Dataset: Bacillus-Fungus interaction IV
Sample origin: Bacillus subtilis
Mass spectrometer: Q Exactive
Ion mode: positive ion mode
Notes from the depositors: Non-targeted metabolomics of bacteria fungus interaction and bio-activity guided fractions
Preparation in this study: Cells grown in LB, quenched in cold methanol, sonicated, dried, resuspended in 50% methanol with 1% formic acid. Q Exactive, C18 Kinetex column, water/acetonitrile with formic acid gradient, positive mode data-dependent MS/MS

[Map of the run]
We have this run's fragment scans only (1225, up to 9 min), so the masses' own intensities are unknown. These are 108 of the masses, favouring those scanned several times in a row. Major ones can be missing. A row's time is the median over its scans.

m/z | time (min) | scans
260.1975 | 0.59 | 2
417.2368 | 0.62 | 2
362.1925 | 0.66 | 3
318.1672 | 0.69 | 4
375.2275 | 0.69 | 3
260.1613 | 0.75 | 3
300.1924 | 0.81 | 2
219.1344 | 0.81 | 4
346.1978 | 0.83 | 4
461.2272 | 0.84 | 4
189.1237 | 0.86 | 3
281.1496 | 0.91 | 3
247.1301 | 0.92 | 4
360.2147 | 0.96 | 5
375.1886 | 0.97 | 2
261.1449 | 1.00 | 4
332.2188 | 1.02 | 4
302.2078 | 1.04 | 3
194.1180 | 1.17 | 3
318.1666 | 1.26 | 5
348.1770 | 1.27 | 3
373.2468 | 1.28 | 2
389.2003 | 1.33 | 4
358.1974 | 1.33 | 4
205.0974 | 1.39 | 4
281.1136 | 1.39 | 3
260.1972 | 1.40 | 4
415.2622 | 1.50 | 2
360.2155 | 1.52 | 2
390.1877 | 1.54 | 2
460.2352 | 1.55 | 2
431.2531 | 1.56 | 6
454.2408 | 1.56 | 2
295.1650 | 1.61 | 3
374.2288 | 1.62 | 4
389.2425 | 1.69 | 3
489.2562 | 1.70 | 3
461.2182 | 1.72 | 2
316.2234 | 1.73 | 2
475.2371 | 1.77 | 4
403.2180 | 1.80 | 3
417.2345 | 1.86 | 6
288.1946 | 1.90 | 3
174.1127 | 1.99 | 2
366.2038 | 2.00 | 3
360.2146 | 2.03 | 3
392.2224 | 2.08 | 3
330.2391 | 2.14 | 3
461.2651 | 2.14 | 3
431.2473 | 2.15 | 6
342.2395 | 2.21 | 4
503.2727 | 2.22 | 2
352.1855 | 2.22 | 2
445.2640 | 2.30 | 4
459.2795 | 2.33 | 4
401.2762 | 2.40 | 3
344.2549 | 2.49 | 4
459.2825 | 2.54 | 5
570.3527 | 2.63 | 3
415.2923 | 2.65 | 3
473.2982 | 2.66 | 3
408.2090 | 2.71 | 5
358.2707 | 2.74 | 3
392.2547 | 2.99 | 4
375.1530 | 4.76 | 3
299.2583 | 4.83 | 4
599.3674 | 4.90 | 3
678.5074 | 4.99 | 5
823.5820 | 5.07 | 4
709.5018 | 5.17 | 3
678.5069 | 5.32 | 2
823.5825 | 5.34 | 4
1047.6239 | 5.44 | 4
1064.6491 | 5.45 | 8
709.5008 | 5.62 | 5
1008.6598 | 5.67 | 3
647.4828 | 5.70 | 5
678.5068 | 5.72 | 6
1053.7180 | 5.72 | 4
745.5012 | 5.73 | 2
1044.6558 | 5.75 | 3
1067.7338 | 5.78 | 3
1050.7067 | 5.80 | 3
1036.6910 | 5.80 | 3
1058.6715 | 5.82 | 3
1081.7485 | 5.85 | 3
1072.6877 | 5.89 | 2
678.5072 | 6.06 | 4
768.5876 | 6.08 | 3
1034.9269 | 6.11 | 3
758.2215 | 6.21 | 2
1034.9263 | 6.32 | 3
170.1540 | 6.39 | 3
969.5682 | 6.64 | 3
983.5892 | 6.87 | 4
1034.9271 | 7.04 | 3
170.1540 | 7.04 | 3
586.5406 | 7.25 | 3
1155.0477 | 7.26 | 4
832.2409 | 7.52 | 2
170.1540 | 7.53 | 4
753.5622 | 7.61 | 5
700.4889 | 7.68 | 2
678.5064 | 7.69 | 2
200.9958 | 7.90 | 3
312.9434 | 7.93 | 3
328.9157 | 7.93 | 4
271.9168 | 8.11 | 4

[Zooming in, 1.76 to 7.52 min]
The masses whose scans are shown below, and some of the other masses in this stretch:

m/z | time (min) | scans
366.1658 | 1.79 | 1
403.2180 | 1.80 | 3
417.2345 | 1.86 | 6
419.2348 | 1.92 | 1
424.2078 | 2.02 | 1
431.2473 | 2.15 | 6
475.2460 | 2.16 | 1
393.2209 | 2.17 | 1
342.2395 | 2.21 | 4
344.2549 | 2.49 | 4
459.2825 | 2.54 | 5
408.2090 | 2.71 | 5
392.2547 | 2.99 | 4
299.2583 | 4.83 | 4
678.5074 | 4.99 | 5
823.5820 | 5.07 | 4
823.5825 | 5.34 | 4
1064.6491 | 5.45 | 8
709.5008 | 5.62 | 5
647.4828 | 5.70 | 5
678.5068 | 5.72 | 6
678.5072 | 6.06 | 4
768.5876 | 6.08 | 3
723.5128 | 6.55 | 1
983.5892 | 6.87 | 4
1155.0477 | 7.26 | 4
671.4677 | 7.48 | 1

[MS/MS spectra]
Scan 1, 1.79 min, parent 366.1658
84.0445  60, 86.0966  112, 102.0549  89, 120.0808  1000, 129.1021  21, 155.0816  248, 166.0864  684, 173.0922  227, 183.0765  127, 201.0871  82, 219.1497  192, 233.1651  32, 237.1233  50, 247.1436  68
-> [M+H]+ of C17H23N3O6; a weak lead is Glu-Ala-Phe, CC(NC(=O)C(N)CCC(=O)O)C(=O)NC(Cc1ccccc1)C(=O)O or something close to it.
Fragment ions: 247.1436 = C14H19N2O2+ | 237.1233 = C12H17N2O3+ | 219.1497 = C13H19N2O+ | 201.0871 = C8H13N2O4+ | 183.0765 = C8H11N2O3+ | 173.0922 = C7H13N2O3+ | 166.0864 = C9H12NO2+ | 155.0816 = C7H11N2O2+ | 120.0808 = C8H10N+ | 102.0549 = C4H8NO2+ | 86.0966 = C5H12N+ | 84.0445 = C4H6NO+
Ranked candidates for C17H23N3O6 [M+H]+: Glu-Ala-Phe, CC(NC(=O)C(N)CCC(=O)O)C(=O)NC(Cc1ccccc1)C(=O)O: 0.42 | something else: 0.58

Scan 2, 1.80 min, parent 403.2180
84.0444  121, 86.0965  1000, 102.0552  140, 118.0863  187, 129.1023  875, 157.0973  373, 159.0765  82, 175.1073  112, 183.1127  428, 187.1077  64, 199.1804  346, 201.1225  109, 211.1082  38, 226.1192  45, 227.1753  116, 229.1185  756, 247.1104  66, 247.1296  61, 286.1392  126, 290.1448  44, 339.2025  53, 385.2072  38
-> Best ion formula, uncertain: C17H31N4O7+.
Fragment ions: 339.2025 = C16H27N4O4+ loss of CH2O2 + H2O | 286.1392 = C12H20N3O5+ | 247.1296 = C10H19N2O5+ | 229.1185 = C10H17N2O4+ | 227.1753 = C12H23N2O2+ | 226.1192 = C10H16N3O3+ | 199.1804 = C11H23N2O+ | 187.1077 = C8H15N2O3+ | 183.1127 = C9H15N2O2+ | 175.1073 = C7H15N2O3+ | 159.0765 = C6H11N2O3+ | 157.0973 = C7H13N2O2+ | 129.1023 = C6H13N2O+ | 118.0863 = C5H12NO2+ | 102.0552 = C4H8NO2+ | 86.0965 = C5H12N+ | 84.0444 = C4H6NO+

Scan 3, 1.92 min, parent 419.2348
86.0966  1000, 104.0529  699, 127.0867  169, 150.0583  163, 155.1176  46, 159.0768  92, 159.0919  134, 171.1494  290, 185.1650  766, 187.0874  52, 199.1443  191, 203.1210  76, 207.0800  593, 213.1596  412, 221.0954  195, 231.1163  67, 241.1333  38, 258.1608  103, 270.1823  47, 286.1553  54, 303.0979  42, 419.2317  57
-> By mass alone: 171.1494 C9H19N2O+, 159.0919 C10H11N2+, 159.0768 C6H11N2O3+, 127.0867 C6H11N2O+, 86.0966 C5H12N+. Often a marker: 86.0966 (leucine or isoleucine immonium); isomers are possible.

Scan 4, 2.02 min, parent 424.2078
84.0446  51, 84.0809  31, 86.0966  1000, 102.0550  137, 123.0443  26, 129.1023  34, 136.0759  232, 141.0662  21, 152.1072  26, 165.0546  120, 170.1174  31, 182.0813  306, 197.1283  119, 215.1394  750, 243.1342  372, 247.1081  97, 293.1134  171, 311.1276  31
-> [M+H]+ of C20H29N3O7; a weak lead is Ile-Glu-Tyr, CCC(C)C(N)C(=O)NC(CCC(=O)O)C(=O)NC(Cc1ccc(O)cc1)C(=O)O or something close to it. Class: Polypeptides.
Fragment ions: 293.1134 = C14H17N2O5+ | 247.1081 = C13H15N2O3+ | 243.1342 = C11H19N2O4+ | 215.1394 = C10H19N2O3+ | 197.1283 = C10H17N2O2+ | 182.0813 = C9H12NO3+ | 165.0546 = C9H9O3+ | 136.0759 = C8H10NO+ | 102.0550 = C4H8NO2+ | 86.0966 = C5H12N+ | 84.0446 = C4H6NO+
Ranked candidates for C20H29N3O7 [M+H]+: Ile-Glu-Tyr, CCC(C)C(N)C(=O)NC(CCC(=O)O)C(=O)NC(Cc1ccc(O)cc1)C(=O)O: 0.18 | Leu-Glu-Tyr, CC(C)CC(N)C(=O)NC(CCC(=O)O)C(=O)NC(Cc1ccc(O)cc1)C(=O)O: 0.06 | something else: 0.76

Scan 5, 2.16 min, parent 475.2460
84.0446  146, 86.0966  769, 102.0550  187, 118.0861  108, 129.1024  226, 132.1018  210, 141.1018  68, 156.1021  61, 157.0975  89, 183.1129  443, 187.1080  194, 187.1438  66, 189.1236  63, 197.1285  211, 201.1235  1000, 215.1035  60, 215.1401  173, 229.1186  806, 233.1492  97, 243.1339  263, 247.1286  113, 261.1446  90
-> By mass alone: 157.0975 C7H13N2O2+, 156.1021 C8H14NO2+, 132.1018 C6H14NO2+, 129.1024 C6H13N2O+, 118.0861 C5H12NO2+, 102.0550 C4H8NO2+, 86.0966 C5H12N+, 84.0446 C4H6NO+. Often a marker: 86.0966 (leucine or isoleucine immonium); isomers are possible. Tentative formulas, best first: C25H35N2O7+, score 0.08.

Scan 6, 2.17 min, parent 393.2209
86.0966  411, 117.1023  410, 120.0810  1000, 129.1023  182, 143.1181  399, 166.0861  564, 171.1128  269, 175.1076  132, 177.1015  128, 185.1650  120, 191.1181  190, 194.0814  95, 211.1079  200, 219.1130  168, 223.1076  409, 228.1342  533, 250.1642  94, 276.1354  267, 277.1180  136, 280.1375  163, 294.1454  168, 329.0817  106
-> By mass alone: 171.1128 C8H15N2O2+, 143.1181 C7H15N2O+, 129.1023 C6H13N2O+, 120.0810 C8H10N+, 117.1023 C5H13N2O+, 86.0966 C5H12N+. Often a marker: 120.0810 (phenylalanine immonium), 86.0966 (leucine or isoleucine immonium); isomers are possible.

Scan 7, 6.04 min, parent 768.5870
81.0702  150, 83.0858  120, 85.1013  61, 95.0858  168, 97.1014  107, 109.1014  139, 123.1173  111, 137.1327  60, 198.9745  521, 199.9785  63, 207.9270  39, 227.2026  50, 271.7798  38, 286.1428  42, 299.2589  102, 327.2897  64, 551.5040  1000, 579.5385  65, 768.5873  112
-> By mass alone: 137.1327 C10H17+, 123.1173 C9H15+, 109.1014 C8H13+, 97.1014 C7H13+, 95.0858 C7H11+, 85.1013 C6H13+, 83.0858 C6H11+, 81.0702 C6H9+.

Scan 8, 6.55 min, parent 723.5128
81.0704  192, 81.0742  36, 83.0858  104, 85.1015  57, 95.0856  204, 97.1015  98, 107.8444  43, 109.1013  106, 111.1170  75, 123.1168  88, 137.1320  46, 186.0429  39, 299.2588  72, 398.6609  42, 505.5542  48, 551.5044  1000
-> By mass alone: 123.1168 C9H15+, 111.1170 C8H15+, 109.1013 C8H13+, 97.1015 C7H13+, 95.0856 C7H11+, 85.1015 C6H13+, 83.0858 C6H11+, 81.0704 C6H9+.

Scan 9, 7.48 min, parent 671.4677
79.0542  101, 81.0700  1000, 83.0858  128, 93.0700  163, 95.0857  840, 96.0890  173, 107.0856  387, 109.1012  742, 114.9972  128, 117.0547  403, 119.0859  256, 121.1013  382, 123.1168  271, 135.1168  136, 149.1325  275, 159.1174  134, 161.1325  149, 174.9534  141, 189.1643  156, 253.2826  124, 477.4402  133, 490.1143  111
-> By mass alone: 161.1325 C12H17+, 159.1174 C12H15+, 149.1325 C11H17+, 135.1168 C10H15+, 123.1168 C9H15+, 121.1013 C9H13+, 119.0859 C9H11+, 117.0547 C5H9O3+, 109.1012 C8H13+, 107.0856 C8H11+, 95.0857 C7H11+, 93.0700 C7H9+, 83.0858 C6H11+, 81.0700 C6H9+, 79.0542 C6H7+. Tentative formulas, best first: C44H63O5+, score 0.46; C37H68O8P+, score 0.11.

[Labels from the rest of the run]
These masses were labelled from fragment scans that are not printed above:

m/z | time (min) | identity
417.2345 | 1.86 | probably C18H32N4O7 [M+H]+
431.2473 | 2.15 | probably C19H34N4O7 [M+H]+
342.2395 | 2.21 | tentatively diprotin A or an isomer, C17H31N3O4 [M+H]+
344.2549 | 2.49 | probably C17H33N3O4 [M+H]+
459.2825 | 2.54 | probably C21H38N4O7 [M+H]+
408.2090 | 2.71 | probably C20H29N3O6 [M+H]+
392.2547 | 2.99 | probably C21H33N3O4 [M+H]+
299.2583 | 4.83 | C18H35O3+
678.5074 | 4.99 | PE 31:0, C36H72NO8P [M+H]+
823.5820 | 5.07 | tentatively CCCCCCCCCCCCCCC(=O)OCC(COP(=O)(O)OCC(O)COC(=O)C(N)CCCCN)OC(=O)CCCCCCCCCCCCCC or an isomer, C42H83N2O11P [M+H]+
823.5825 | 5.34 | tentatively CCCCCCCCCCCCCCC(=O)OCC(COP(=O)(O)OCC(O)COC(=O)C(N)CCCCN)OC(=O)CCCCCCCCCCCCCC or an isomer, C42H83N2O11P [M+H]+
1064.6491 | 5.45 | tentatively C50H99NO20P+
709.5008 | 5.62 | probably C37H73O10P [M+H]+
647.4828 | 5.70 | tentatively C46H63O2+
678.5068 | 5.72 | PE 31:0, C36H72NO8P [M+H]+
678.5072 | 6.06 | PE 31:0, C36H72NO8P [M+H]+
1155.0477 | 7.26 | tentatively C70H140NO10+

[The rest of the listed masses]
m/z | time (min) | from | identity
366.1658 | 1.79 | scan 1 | tentatively Glu-Ala-Phe or an isomer, C17H23N3O6 [M+H]+
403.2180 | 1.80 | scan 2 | tentatively C17H31N4O7+
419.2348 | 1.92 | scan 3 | unlabelled
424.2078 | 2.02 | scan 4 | tentatively Ile-Glu-Tyr or an isomer, C20H29N3O7 [M+H]+
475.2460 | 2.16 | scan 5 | unlabelled
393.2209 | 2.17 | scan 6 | unlabelled
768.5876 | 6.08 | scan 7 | unlabelled
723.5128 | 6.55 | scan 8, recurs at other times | unlabelled (perhaps background, or a peak's tail)
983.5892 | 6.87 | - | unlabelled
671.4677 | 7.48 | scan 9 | unlabelled